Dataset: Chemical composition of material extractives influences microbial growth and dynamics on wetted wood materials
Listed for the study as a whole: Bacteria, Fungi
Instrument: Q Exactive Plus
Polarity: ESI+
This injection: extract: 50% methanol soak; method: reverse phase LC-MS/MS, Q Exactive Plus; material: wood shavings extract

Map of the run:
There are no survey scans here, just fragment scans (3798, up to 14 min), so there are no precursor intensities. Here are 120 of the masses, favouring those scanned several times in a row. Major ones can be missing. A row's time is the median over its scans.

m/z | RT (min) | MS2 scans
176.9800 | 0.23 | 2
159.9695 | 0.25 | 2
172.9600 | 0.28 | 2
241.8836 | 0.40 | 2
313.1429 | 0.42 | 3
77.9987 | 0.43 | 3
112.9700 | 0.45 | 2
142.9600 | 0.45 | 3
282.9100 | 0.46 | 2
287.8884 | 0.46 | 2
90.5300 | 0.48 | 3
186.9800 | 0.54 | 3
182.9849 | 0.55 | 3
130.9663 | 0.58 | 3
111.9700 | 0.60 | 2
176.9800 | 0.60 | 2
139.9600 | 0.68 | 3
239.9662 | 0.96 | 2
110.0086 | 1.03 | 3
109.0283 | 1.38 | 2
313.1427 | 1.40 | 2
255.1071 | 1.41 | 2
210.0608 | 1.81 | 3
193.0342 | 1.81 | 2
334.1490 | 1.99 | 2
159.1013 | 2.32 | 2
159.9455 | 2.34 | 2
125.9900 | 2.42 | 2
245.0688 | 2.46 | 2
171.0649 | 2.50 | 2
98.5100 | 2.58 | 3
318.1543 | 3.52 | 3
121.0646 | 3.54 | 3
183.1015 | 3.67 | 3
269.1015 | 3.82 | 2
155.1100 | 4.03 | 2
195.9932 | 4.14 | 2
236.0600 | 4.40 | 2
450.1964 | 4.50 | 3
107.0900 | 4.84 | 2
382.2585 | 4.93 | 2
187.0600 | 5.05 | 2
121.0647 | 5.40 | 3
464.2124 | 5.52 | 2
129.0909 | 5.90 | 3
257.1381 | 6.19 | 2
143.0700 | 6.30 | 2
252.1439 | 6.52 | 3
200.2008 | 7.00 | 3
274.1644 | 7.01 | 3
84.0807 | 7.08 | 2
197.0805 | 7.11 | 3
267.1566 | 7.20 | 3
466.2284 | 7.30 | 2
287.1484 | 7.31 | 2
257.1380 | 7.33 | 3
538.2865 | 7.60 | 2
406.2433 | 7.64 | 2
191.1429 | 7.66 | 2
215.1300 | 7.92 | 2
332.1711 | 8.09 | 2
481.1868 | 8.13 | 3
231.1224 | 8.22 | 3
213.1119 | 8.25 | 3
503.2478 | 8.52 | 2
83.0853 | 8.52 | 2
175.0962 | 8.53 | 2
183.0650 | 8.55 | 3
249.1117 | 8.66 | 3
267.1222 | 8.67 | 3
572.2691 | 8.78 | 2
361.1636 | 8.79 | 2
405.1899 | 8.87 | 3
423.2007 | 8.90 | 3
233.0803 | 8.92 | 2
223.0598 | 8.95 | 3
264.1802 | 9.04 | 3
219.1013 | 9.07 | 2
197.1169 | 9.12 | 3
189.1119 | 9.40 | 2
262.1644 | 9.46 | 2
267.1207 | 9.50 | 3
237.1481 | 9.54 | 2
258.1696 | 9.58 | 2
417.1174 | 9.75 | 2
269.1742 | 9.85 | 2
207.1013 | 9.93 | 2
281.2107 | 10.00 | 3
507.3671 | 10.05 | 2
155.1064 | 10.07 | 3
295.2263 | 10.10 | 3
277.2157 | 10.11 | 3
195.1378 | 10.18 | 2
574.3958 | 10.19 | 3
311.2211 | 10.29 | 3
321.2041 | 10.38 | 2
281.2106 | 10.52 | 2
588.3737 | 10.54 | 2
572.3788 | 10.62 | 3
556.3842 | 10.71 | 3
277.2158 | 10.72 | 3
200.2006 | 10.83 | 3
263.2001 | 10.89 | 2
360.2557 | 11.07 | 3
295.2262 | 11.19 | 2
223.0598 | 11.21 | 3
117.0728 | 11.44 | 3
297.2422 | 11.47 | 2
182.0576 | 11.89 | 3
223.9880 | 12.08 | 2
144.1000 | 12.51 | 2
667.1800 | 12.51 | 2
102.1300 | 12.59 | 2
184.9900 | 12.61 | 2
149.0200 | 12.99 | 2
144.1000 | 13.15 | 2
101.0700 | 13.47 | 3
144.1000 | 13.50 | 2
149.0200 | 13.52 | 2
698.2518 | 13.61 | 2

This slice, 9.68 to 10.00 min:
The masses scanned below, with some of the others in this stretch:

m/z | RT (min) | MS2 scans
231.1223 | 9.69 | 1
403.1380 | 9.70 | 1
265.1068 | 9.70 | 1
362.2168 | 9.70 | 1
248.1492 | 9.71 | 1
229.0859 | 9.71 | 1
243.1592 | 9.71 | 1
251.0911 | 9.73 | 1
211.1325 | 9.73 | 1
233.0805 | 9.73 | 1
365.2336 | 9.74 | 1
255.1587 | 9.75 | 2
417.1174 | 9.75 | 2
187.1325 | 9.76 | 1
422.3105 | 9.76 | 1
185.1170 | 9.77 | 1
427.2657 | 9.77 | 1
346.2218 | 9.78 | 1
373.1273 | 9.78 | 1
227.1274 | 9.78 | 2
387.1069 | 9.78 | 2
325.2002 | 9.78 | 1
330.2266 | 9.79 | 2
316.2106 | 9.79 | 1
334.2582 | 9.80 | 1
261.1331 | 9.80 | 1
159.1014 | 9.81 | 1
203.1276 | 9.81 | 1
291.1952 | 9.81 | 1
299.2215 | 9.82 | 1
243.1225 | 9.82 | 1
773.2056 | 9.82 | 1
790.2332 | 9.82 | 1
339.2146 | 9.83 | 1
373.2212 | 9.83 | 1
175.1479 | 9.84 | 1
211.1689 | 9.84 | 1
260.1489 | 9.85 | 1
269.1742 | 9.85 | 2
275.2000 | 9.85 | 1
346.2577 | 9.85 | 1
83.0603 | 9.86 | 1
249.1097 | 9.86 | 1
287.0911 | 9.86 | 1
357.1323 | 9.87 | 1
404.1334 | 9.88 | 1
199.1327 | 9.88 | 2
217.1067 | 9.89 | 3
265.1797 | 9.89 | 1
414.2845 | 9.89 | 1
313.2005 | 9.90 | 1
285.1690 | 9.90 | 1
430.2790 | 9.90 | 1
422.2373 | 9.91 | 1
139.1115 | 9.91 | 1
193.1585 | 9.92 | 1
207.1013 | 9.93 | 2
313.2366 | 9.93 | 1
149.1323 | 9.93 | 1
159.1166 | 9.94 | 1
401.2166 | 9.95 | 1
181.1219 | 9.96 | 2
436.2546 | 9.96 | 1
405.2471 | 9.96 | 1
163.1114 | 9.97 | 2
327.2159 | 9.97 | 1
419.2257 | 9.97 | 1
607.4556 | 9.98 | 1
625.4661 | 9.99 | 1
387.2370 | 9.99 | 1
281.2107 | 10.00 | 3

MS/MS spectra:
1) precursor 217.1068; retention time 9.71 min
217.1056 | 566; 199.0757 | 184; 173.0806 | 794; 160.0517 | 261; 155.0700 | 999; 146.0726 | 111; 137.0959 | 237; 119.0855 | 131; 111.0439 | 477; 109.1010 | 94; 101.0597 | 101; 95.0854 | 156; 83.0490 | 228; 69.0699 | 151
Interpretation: Composition C10H17O5+; not identified further.
Candidates, with the chance of each:
Lactone G (AA-DEG), O=C1CCCCC(=O)OCCOCCO1 as [M+H]+ (13%)
bis(2-hydroxyethyl) hexanedioate, O=C(CCCCC(=O)OCCO)OCCO as [M+H-H2O]+ (10%)
something else (77%)
Peaks:
69.0699 = C5H9+
83.0490 = C5H7O+
95.0854 = C7H11+
101.0597 = C5H9O2+
109.1010 = C8H13+
111.0439 = C6H7O2+
119.0855 = C9H11+
137.0959 = C9H13O+ (loss of CH4O4)
146.0726 = C10H10O+•
155.0700 = C8H11O3+ (loss of C2H6O2)
173.0806 = C8H13O4+ (loss of C2H4O)
217.1056 = C10H17O5+ (precursor)

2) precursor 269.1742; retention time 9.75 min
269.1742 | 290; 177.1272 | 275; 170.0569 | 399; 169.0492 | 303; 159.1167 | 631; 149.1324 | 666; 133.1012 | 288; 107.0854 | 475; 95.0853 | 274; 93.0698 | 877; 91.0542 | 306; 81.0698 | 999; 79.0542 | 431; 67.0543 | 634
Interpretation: Composition C15H25O4+; not identified further.
Peaks:
67.0543 = C5H7+
79.0542 = C6H7+
81.0698 = C6H9+
91.0542 = C7H7+
93.0698 = C7H9+
95.0853 = C7H11+
107.0854 = C8H11+
133.1012 = C10H13+
149.1324 = C11H17+
159.1167 = C12H15+
169.0492 = C8H9O4+
170.0569 = C8H10O4+•
177.1272 = C12H17O+ (loss of C3H8O3)
269.1742 = C15H25O4+ (precursor)

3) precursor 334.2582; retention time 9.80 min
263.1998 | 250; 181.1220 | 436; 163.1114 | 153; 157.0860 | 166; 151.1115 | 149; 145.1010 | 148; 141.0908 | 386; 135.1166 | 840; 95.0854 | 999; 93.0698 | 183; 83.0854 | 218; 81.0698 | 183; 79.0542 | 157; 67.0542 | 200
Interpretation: Likely formula C17H32O5 ([M+NH4]+, ion C17H36NO5+).
Peaks:
67.0542 = C5H7+
79.0542 = C6H7+
81.0698 = C6H9+
83.0854 = C6H11+
93.0698 = C7H9+
95.0854 = C7H11+
135.1166 = C10H15+
141.0908 = C8H13O2+
145.1010 = C11H13+
151.1115 = C10H15O+
157.0860 = C8H13O3+
163.1114 = C11H15O+
181.1220 = C11H17O2+
263.1998 = C17H27O2+

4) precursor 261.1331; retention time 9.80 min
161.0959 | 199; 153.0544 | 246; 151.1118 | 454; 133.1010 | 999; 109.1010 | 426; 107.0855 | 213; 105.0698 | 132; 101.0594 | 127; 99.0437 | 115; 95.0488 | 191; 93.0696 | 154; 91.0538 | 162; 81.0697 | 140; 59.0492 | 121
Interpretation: Likely formula C12H20O6 ([M+H]+, ion C12H21O6+).
Peaks:
59.0492 = C3H7O+
81.0697 = C6H9+
91.0538 = C7H7+
93.0696 = C7H9+
95.0488 = C6H7O+
99.0437 = C5H7O2+
101.0594 = C5H9O2+
105.0698 = C8H9+
107.0855 = C8H11+
109.1010 = C8H13+
133.1010 = C10H13+
151.1118 = C10H15O+
161.0959 = C11H13O+

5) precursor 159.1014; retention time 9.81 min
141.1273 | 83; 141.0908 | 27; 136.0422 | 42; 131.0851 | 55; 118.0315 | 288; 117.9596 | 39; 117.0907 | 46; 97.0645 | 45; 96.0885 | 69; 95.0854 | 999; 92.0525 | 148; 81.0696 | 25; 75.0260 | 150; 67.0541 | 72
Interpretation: Likely formula C8H14O3 ([M+H]+, ion C8H15O3+).
Peaks:
67.0541 = C5H7+ (loss of C3H8O3)
95.0854 = C7H11+ (loss of CH2O2 + H2O)
97.0645 = C6H9O+ (loss of C2H6O2)
117.0907 = C6H13O2+ (loss of C2H2O)

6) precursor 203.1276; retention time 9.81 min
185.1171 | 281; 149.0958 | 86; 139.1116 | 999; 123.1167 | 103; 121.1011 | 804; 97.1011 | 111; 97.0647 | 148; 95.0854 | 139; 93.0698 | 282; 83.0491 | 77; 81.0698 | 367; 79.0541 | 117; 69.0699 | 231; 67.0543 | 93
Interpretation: Putatively Sebacic acid (C10H18O4, [M+H]+): O=C(O)CCCCCCCCC(=O)O.
Peaks:
67.0543 = C5H7+
69.0699 = C5H9+
79.0541 = C6H7+
81.0698 = C6H9+
83.0491 = C5H7O+
93.0698 = C7H9+
95.0854 = C7H11+
97.0647 = C6H9O+
97.1011 = C7H13+
121.1011 = C9H13+
139.1116 = C9H15O+ (loss of CH2O2 + H2O)
149.0958 = C10H13O+ (loss of 3 H2O)

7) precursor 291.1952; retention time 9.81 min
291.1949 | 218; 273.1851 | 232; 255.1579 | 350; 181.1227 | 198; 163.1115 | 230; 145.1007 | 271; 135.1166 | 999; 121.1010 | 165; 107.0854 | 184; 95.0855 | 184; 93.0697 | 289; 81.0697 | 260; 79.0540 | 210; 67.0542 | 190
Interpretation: Composition C18H27O3+; not identified further.
Peaks:
67.0542 = C5H7+
79.0540 = C6H7+
81.0697 = C6H9+
93.0697 = C7H9+
95.0855 = C7H11+
107.0854 = C8H11+
121.1010 = C9H13+
135.1166 = C10H15+
145.1007 = C11H13+
163.1115 = C11H15O+
181.1227 = C11H17O2+
273.1851 = C18H25O2+ (loss of H2O)
291.1949 = C18H27O3+ (precursor)

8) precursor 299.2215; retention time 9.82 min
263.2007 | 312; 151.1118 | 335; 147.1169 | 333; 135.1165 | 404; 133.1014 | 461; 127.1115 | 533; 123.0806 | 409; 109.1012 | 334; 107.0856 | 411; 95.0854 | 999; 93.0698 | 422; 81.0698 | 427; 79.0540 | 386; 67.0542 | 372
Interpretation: Elutes with scan 3, and together they fit one molecule, C17H32O5, as [M+NH4]+ there and [M+H-H2O]+ here. That would make the ion C17H31O4+.
Peaks:
67.0542 = C5H7+
79.0540 = C6H7+
81.0698 = C6H9+
93.0698 = C7H9+
95.0854 = C7H11+
107.0856 = C8H11+
109.1012 = C8H13+
123.0806 = C8H11O+
127.1115 = C8H15O+
133.1014 = C10H13+
135.1165 = C10H15+
147.1169 = C11H15+
151.1118 = C10H15O+
263.2007 = C17H27O2+ (loss of 2 H2O)

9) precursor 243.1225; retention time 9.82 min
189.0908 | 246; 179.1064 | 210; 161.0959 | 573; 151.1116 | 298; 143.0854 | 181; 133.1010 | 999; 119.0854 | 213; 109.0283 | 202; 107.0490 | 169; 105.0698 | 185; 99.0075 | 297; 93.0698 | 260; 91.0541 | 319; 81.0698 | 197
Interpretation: A weak lead: FA 12:3;O3, C12H18O5, [M+H]+.
Peaks:
81.0698 = C6H9+
91.0541 = C7H7+
93.0698 = C7H9+
99.0075 = C4H3O3+
105.0698 = C8H9+
107.0490 = C7H7O+
109.0283 = C6H5O2+
119.0854 = C9H11+
133.1010 = C10H13+
143.0854 = C11H11+
151.1116 = C10H15O+ (loss of C2H4O4)
161.0959 = C11H13O+
179.1064 = C11H15O2+ (loss of CH2O2 + H2O)
189.0908 = C12H13O2+ (loss of 3 H2O)

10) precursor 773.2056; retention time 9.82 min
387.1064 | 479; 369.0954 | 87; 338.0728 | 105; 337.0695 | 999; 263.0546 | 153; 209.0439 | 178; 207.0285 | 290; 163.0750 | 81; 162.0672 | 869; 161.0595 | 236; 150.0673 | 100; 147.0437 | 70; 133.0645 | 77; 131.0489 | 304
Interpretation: Tentatively Cleomiscosin A, COc1cc(C2Oc3c(OC)cc4ccc(=O)oc4c3OC2CO)ccc1O or a related isomer (C20H18O8, [2M+H]+). Another ion of the same compound would help confirm this.
Peaks:
131.0489 = C9H7O+
133.0645 = C9H9O+
147.0437 = C9H7O2+
150.0673 = C9H10O2+•
161.0595 = C10H9O2+
162.0672 = C10H10O2+•
163.0750 = C10H11O2+
207.0285 = C10H7O5+
209.0439 = C10H9O5+
263.0546 = C13H11O6+
337.0695 = C19H13O6+
369.0954 = C20H17O7+
387.1064 = C20H19O8+

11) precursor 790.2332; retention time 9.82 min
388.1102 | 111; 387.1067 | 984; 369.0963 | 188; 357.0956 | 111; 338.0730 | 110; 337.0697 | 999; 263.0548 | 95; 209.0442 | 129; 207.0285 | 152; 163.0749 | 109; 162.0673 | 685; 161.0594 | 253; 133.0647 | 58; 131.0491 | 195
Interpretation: Elutes with scan 10, and the two masses fit one molecule, C20H18O8, as [2M+H]+ there and [2M+NH4]+ here. [2M+NH4]+ of C20H18O8; probably Cleomiscosin A, COc1cc(C2Oc3c(OC)cc4ccc(=O)oc4c3OC2CO)ccc1O or a near isomer. Class: Coumarinolignans. Another ion of the same compound would help confirm this.
Peaks:
131.0491 = C9H7O+
133.0647 = C9H9O+
161.0594 = C10H9O2+
162.0673 = C10H10O2+•
163.0749 = C10H11O2+
207.0285 = C10H7O5+
209.0442 = C10H9O5+
263.0548 = C13H11O6+
337.0697 = C19H13O6+
357.0956 = C19H17O7+
369.0963 = C20H17O7+
387.1067 = C20H19O8+

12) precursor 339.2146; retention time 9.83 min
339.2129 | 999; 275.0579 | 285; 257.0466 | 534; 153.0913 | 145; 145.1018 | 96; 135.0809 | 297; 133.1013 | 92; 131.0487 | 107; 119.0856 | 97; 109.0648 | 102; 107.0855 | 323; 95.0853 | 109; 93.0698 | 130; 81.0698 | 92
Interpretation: Appears at about the same time as scan 3, and together they fit one molecule, C17H32O5, as [M+NH4]+ there and [M+Na]+ here. The ion is then C17H32NaO5+.
Peaks:
81.0698 = C6H9+
93.0698 = C7H9+
95.0853 = C7H11+
107.0855 = C8H11+
109.0648 = C7H9O+
119.0856 = C9H11+
131.0487 = C9H7O+
133.1013 = C10H13+
135.0809 = C9H11O+
145.1018 = C11H13+
153.0913 = C9H13O2+
339.2129 = C17H32NaO5+ (precursor)

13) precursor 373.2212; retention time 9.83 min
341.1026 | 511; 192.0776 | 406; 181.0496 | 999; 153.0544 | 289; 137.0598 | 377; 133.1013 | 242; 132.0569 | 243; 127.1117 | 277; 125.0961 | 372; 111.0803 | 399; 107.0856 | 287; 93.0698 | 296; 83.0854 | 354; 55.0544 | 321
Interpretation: By mass alone: 153.0544 C8H9O3+, 133.1013 C10H13+, 127.1117 C8H15O+, 125.0961 C8H13O+, 111.0803 C7H11O+, 107.0856 C8H11+, 93.0698 C7H9+, 83.0854 C6H11+, 55.0544 C4H7+.

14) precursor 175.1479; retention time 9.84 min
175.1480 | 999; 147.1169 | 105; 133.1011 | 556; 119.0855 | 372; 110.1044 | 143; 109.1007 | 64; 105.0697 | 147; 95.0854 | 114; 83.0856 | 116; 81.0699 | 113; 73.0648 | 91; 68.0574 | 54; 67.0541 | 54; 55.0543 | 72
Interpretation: Composition C13H19+; not identified further.
Candidates for C13H20O [M+H-H2O]+, with the chance of each:
2,5,5-trimethyl-1,3,6,7-tetrahydronaphthalen-2-ol, CC1(O)CC=C2C(=CCCC2(C)C)C1 (12%)
CC1=CC2=CC(O)CC(C)(C)C2CC1 (in silico) (3%)
something else (85%)
Peaks:
55.0543 = C4H7+
67.0541 = C5H7+
81.0699 = C6H9+ (loss of C7H10)
83.0856 = C6H11+ (loss of C7H8)
95.0854 = C7H11+ (loss of C6H8)
105.0697 = C8H9+ (loss of C5H10)
109.1007 = C8H13+ (loss of C5H6)
119.0855 = C9H11+ (loss of C4H8)
133.1011 = C10H13+ (loss of C3H6)
147.1169 = C11H15+ (loss of C2H4)
175.1480 = C13H19+ (precursor)

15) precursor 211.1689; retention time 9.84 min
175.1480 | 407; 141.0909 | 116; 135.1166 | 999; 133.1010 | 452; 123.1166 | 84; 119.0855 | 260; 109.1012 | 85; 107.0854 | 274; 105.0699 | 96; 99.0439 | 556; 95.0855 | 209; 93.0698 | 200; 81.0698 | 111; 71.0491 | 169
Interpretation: Likely formula C13H22O2 ([M+H]+, ion C13H23O2+).
Peaks:
71.0491 = C4H7O+
81.0698 = C6H9+
93.0698 = C7H9+
95.0855 = C7H11+
99.0439 = C5H7O2+
105.0699 = C8H9+
107.0854 = C8H11+
109.1012 = C8H13+
123.1166 = C9H15+ (loss of C4H8O2)
133.1010 = C10H13+
135.1166 = C10H15+ (loss of C3H8O2)
141.0909 = C8H13O2+ (loss of C5H10)
175.1480 = C13H19+ (loss of 2 H2O)

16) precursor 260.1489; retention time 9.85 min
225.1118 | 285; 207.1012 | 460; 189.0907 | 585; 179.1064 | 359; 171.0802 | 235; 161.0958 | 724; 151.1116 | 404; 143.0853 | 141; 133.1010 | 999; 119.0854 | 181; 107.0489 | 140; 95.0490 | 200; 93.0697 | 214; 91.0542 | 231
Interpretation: Elutes with scan 9, and together they fit one molecule, C12H18O5, as [M+H]+ there and [M+NH4]+ here. That would make the ion C12H22NO5+.
Peaks:
91.0542 = C7H7+
93.0697 = C7H9+
95.0490 = C6H7O+
107.0489 = C7H7O+
119.0854 = C9H11+
133.1010 = C10H13+
143.0853 = C11H11+
151.1116 = C10H15O+
161.0958 = C11H13O+
171.0802 = C12H11O+
179.1064 = C11H15O2+
189.0907 = C12H13O2+
207.1012 = C12H15O3+ (loss of 2 H2O + NH3)
225.1118 = C12H17O4+ (loss of H2O + NH3)

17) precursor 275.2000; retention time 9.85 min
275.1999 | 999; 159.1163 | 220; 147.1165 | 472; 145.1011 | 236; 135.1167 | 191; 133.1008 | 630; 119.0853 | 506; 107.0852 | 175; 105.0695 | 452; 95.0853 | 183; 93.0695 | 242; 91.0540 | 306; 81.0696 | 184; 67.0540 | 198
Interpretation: Composition C18H27O2+; not identified further. Class: Fatty Acyls.
Peaks:
67.0540 = C5H7+
81.0696 = C6H9+
91.0540 = C7H7+
93.0695 = C7H9+
95.0853 = C7H11+
105.0695 = C8H9+
107.0852 = C8H11+
119.0853 = C9H11+
133.1008 = C10H13+
135.1167 = C10H15+
145.1011 = C11H13+
147.1165 = C11H15+
159.1163 = C12H15+
275.1999 = C18H27O2+ (precursor)

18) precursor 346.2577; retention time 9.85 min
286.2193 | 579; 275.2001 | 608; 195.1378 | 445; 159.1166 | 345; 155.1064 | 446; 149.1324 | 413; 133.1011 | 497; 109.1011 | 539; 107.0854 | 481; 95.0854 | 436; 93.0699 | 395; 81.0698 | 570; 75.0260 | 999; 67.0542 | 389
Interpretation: By mass alone: 159.1166 C12H15+, 155.1064 C9H15O2+, 149.1324 C11H17+, 133.1011 C10H13+, 109.1011 C8H13+, 107.0854 C8H11+, 95.0854 C7H11+, 93.0699 C7H9+, 81.0698 C6H9+, 67.0542 C5H7+.

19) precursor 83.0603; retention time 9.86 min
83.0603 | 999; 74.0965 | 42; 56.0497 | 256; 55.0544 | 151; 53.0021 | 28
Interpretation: Likely formula C4H6N2 ([M+H]+, ion C4H7N2+).
Candidates for C4H6N2 [M+H]+, with the chance of each:
Fomepizole, Cc1cn[nH]c1 (38%)
4-methylimidazole, Cc1cnc[nH]1 (7%)
something else (55%)
Peaks:
56.0497 = C3H6N+ (loss of HCN)
83.0603 = C4H7N2+ (precursor)

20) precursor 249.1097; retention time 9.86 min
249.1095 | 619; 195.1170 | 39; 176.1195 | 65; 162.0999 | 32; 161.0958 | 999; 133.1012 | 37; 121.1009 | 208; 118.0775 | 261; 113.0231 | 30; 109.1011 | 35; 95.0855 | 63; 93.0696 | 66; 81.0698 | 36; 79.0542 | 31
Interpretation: Likely formula C12H18O4 ([M+Na]+, ion C12H18NaO4+). Another ion of the same compound would help confirm this.
Peaks:
93.0696 = C7H9+
95.0855 = C7H11+
118.0775 = C9H10+•
121.1009 = C9H13+
161.0958 = C11H13O+
249.1095 = C12H18NaO4+ (precursor)

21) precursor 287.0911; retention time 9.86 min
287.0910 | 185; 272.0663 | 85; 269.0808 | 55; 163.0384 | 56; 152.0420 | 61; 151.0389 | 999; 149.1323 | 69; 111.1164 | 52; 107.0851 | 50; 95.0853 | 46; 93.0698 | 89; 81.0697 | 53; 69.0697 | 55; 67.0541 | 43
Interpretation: Likely formula C16H14O5 ([M+H]+, ion C16H15O5+).
Peaks:
67.0541 = C5H7+
69.0697 = C5H9+
81.0697 = C6H9+
93.0698 = C7H9+
107.0851 = C8H11+
151.0389 = C8H7O3+
163.0384 = C9H7O3+
269.0808 = C16H13O4+ (loss of H2O)
287.0910 = C16H15O5+ (precursor)

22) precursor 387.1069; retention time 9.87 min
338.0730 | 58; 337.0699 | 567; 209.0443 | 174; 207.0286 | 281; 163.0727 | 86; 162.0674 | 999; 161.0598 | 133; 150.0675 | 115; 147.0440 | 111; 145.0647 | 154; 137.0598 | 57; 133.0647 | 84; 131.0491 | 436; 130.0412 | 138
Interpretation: Appears at about the same time as scan 11, and the two masses fit one molecule, C20H18O8, as [2M+NH4]+ there and [M+H]+ here. Neutral formula C20H18O8 ([M+H]+); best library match Cleomiscosin A, SMILES COc1cc(C2Oc3c(OC)cc4ccc(=O)oc4c3OC2CO)ccc1O.
Peaks:
130.0412 = C9H6O+•
131.0491 = C9H7O+
133.0647 = C9H9O+
137.0598 = C8H9O2+
145.0647 = C10H9O+
147.0440 = C9H7O2+
150.0675 = C9H10O2+•
161.0598 = C10H9O2+
162.0674 = C10H10O2+•
207.0286 = C10H7O5+
209.0443 = C10H9O5+
337.0699 = C19H13O6+

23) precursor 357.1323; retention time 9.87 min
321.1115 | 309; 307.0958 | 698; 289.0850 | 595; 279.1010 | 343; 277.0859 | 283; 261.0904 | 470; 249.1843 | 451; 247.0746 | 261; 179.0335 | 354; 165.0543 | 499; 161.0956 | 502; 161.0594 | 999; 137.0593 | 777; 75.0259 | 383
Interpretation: Composition C20H21O6+; not identified further.
Peaks:
137.0593 = C8H9O2+
161.0594 = C10H9O2+
161.0956 = C11H13O+
165.0543 = C9H9O3+
179.0335 = C9H7O4+
247.0746 = C17H11O2+
261.0904 = C18H13O2+
277.0859 = C18H13O3+
279.1010 = C18H15O3+ (loss of C2H6O3)
289.0850 = C19H13O3+
307.0958 = C19H15O4+
321.1115 = C20H17O4+ (loss of 2 H2O)

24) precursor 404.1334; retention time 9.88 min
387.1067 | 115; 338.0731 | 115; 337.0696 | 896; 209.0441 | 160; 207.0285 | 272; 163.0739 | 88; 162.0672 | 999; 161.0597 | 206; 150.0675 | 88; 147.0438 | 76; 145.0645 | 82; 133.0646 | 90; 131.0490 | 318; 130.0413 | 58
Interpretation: Elutes with scan 11, and together they fit one molecule, C20H18O8, as [2M+NH4]+ there and [M+NH4]+ here. Cleomiscosin A, COc1cc(C2Oc3c(OC)cc4ccc(=O)oc4c3OC2CO)ccc1O or a close isomer (C20H18O8, [M+NH4]+). Class: Coumarinolignans.
Candidates for C20H18O8 [M+NH4]+, with the chance of each:
Cleomiscosin A, COc1cc(C2Oc3c(OC)cc4ccc(=O)oc4c3OC2CO)ccc1O (36%)
Cleomiscosin B, COc1cc(C2Oc3c(c(OC)cc4ccc(=O)oc34)OC2CO)ccc1O (19%)
COc1ccc(C2Oc3c(OC)cc4ccc(=O)oc4c3OC2CO)cc1O (5%)
something else (40%)
Peaks:
131.0490 = C9H7O+
133.0646 = C9H9O+
145.0645 = C10H9O+
147.0438 = C9H7O2+
161.0597 = C10H9O2+
162.0672 = C10H10O2+•
207.0285 = C10H7O5+
209.0441 = C10H9O5+
337.0696 = C19H13O6+
387.1067 = C20H19O8+ (loss of NH3)

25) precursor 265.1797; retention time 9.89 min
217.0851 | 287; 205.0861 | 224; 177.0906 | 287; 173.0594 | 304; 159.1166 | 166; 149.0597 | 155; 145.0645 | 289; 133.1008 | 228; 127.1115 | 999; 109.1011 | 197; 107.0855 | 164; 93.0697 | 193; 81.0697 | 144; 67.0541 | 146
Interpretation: Composition C16H25O3+; not identified further.
Peaks:
67.0541 = C5H7+
81.0697 = C6H9+
93.0697 = C7H9+
107.0855 = C8H11+
109.1011 = C8H13+
127.1115 = C8H15O+
133.1008 = C10H13+
145.0645 = C10H9O+
149.0597 = C9H9O2+
159.1166 = C12H15+
177.0906 = C11H13O2+ (loss of C5H12O)

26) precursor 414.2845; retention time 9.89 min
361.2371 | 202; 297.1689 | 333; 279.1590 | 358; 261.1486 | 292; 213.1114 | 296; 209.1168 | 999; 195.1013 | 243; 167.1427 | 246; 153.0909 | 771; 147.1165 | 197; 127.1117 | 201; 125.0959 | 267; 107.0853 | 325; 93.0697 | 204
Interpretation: Likely formula C22H36O6 ([M+NH4]+, ion C22H40NO6+).
Peaks:
93.0697 = C7H9+
107.0853 = C8H11+
125.0959 = C8H13O+
127.1117 = C8H15O+
147.1165 = C11H15+
153.0909 = C9H13O2+
167.1427 = C11H19O+
195.1013 = C11H15O3+
209.1168 = C12H17O3+
213.1114 = C11H17O4+
297.1689 = C16H25O5+
361.2371 = C22H33O4+ (loss of 2 H2O + NH3)

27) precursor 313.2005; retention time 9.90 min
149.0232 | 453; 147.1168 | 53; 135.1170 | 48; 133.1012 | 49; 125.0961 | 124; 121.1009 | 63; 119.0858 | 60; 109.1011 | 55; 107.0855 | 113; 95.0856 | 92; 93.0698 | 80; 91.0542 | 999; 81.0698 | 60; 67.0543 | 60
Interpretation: Tentative composition C17H29O5+.
Candidates for C17H28O5 [M+H]+, with the chance of each:
Arteether, CCOC1OC2OC3(C)CCC4C(C)CCC(C1C)C24OO3 (25%)
something else (75%)
Peaks:
67.0543 = C5H7+
81.0698 = C6H9+
91.0542 = C7H7+
93.0698 = C7H9+
95.0856 = C7H11+
107.0855 = C8H11+
109.1011 = C8H13+
119.0858 = C9H11+
121.1009 = C9H13+
125.0961 = C8H13O+
133.1012 = C10H13+
135.1170 = C10H15+
147.1168 = C11H15+
149.0232 = C8H5O3+

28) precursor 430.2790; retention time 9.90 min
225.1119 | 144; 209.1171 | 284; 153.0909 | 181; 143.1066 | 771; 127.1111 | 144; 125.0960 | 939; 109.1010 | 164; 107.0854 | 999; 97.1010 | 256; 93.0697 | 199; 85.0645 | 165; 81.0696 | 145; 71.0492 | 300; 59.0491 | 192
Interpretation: Likely formula C22H36O7 ([M+NH4]+, ion C22H40NO7+).
Peaks:
59.0491 = C3H7O+
71.0492 = C4H7O+
81.0696 = C6H9+
85.0645 = C5H9O+
93.0697 = C7H9+
97.1010 = C7H13+
107.0854 = C8H11+
109.1010 = C8H13+
125.0960 = C8H13O+
127.1111 = C8H15O+
143.1066 = C8H15O2+
153.0909 = C9H13O2+
209.1171 = C12H17O3+
225.1119 = C12H17O4+

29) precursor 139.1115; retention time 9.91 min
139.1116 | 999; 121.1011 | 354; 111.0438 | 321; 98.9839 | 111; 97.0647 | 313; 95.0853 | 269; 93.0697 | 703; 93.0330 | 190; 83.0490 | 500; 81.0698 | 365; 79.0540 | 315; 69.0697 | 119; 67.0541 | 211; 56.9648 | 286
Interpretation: Composition C9H15O+; not identified further.
Peaks:
67.0541 = C5H7+ (loss of C4H8O)
69.0697 = C5H9+ (loss of C4H6O)
79.0540 = C6H7+ (loss of C3H8O)
81.0698 = C6H9+ (loss of C3H6O)
83.0490 = C5H7O+ (loss of C4H8)
93.0697 = C7H9+ (loss of C2H6O)
95.0853 = C7H11+ (loss of C2H4O)
97.0647 = C6H9O+ (loss of C3H6)
121.1011 = C9H13+ (loss of H2O)
139.1116 = C9H15O+ (precursor)

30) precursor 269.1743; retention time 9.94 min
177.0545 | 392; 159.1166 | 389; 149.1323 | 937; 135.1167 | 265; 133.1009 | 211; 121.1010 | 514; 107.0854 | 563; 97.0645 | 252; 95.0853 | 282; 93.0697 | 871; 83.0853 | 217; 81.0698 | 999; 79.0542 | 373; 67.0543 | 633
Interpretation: Composition C15H25O4+; not identified further.
Peaks:
67.0543 = C5H7+
79.0542 = C6H7+
81.0698 = C6H9+
83.0853 = C6H11+
93.0697 = C7H9+
95.0853 = C7H11+
97.0645 = C6H9O+
107.0854 = C8H11+
121.1010 = C9H13+
133.1009 = C10H13+
135.1167 = C10H15+
149.1323 = C11H17+
159.1166 = C12H15+

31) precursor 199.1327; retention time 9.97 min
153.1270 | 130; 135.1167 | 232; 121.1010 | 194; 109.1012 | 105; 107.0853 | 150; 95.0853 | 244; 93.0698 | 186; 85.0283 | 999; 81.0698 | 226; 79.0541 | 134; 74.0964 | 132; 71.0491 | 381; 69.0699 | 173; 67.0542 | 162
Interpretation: Likely formula C11H18O3 ([M+H]+, ion C11H19O3+).
Peaks:
67.0542 = C5H7+
69.0699 = C5H9+
71.0491 = C4H7O+
79.0541 = C6H7+
81.0698 = C6H9+
85.0283 = C4H5O2+
93.0698 = C7H9+
95.0853 = C7H11+
107.0853 = C8H11+ (loss of C3H8O3)
109.1012 = C8H13+ (loss of C3H6O3)
121.1010 = C9H13+ (loss of C2H6O3)
135.1167 = C10H15+ (loss of CH2O2 + H2O)
153.1270 = C10H17O+ (loss of CH2O2)

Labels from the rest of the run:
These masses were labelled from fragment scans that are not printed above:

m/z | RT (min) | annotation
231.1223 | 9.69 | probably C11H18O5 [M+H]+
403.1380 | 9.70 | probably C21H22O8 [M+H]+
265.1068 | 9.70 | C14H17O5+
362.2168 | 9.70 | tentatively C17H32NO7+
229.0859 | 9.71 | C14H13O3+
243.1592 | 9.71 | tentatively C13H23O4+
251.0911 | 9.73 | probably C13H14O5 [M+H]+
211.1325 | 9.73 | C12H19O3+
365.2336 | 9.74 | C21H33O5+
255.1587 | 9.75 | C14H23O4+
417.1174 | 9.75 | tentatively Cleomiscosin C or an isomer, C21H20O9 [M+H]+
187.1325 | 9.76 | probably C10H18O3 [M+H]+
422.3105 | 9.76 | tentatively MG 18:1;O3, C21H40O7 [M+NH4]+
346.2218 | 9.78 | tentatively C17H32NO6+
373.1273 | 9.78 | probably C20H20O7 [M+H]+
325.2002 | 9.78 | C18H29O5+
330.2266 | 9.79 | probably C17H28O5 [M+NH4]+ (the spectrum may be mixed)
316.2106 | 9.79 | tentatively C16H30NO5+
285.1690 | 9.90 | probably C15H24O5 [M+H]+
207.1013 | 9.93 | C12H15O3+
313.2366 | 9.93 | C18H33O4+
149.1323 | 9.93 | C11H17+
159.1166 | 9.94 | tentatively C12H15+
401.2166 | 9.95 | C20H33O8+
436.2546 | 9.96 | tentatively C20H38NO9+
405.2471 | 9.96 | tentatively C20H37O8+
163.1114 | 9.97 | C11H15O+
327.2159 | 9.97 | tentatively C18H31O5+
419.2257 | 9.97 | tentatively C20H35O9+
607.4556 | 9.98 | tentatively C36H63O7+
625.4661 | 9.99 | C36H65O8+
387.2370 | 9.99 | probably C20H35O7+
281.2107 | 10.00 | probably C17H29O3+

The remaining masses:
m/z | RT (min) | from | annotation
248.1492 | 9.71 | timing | probably [M+NH4]+ of the molecule that gives 231.1223 (C11H18O5)
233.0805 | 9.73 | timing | probably [M+H-H2O]+ of the molecule that gives 251.0911 (C13H14O5)
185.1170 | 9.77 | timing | probably [M+H-H2O]+ of the molecule that gives 203.1276 (putatively Sebacic acid)
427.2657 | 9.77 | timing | probably [M+Na]+ of the molecule that gives 422.3105 (tentatively MG 18:1;O3)
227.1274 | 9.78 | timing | probably [M+H]+ of the molecule that gives 249.1097 (C12H18O4)
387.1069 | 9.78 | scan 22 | putatively Cleomiscosin A, C20H18O8 [M+H]+
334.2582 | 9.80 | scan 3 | probably C17H32O5 [M+NH4]+
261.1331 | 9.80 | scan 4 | probably C12H20O6 [M+H]+
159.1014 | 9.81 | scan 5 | probably C8H14O3 [M+H]+
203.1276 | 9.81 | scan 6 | putatively Sebacic acid, C10H18O4 [M+H]+
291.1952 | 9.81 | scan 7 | C18H27O3+
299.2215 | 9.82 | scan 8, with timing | probably [M+H-H2O]+ of the molecule that gives 334.2582 (C17H32O5)
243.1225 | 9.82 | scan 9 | tentatively FA 12:3;O3, C12H18O5 [M+H]+
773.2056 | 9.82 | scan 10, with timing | probably [2M+H]+ of the molecule that gives 387.1069 (putatively Cleomiscosin A)
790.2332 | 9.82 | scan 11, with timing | probably [2M+NH4]+ of the molecule that gives 387.1069 (putatively Cleomiscosin A)
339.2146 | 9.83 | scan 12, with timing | probably [M+Na]+ of the molecule that gives 334.2582 (C17H32O5)
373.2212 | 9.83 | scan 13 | unknown
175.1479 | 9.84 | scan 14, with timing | probably [M+H-2H2O]+ of the molecule that gives 211.1689 (C13H22O2)
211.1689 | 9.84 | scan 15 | probably C13H22O2 [M+H]+
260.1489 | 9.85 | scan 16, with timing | probably [M+NH4]+ of the molecule that gives 243.1225 (tentatively FA 12:3;O3)
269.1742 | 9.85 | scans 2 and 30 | C15H25O4+
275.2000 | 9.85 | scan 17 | C18H27O2+
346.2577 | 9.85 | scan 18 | unknown
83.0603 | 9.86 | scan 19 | probably C4H6N2 [M+H]+
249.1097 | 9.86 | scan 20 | probably C12H18O4 [M+Na]+
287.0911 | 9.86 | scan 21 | probably C16H14O5 [M+H]+
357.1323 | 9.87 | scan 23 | C20H21O6+
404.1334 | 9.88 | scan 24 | Cleomiscosin A or an isomer, C20H18O8 [M+NH4]+
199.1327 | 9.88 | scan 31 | probably C11H18O3 [M+H]+
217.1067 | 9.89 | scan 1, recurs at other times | C10H17O5+ (perhaps background, or a peak's tail)
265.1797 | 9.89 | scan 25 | C16H25O3+
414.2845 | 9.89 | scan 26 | probably C22H36O6 [M+NH4]+
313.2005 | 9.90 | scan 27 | tentatively C17H29O5+
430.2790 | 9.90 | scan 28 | probably C22H36O7 [M+NH4]+
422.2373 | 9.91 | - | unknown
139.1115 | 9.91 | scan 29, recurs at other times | C9H15O+ (perhaps background, or a peak's tail)
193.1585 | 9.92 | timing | probably [M+H-H2O]+ of the molecule that gives 211.1689 (C13H22O2)
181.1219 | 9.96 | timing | probably [M+H-H2O]+ of the molecule that gives 199.1327 (C11H18O3)

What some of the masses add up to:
- At 9.69 min, 2 masses probably come from one molecule, C11H18O5: 231.1223 [M+H]+ and 248.1492 [M+NH4]+.
- At 9.73 min, 2 masses probably come from one molecule, C13H14O5: 251.0911 [M+H]+ and 233.0805 [M+H-H2O]+.
- At 9.76 min, 2 masses probably come from one molecule, tentatively MG 18:1;O3 (C21H40O7): 422.3105 [M+NH4]+ and 427.2657 [M+Na]+.
- At 9.78 min, 3 masses probably come from one molecule, putatively Cleomiscosin A (C20H18O8): 387.1069 [M+H]+, 773.2056 [2M+H]+ and 790.2332 [2M+NH4]+.
- At 9.80 min, 3 masses probably come from one molecule, C17H32O5: 334.2582 [M+NH4]+, 339.2146 [M+Na]+ and 299.2215 [M+H-H2O]+.
- At 9.81 min, 2 masses probably come from one molecule, putatively Sebacic acid (C10H18O4): 203.1276 [M+H]+ and 185.1170 [M+H-H2O]+.
- At 9.82 min, 2 masses probably come from one molecule, tentatively FA 12:3;O3 (C12H18O5): 243.1225 [M+H]+ and 260.1489 [M+NH4]+.
- At 9.84 min, 3 masses probably come from one molecule, C13H22O2: 211.1689 [M+H]+, 193.1585 [M+H-H2O]+ and 175.1479 [M+H-2H2O]+.
- At 9.86 min, 2 masses probably come from one molecule, C12H18O4: 249.1097 [M+Na]+ and 227.1274 [M+H]+.
- At 9.88 min, 2 masses probably come from one molecule, C11H18O3: 199.1327 [M+H]+ and 181.1219 [M+H-H2O]+.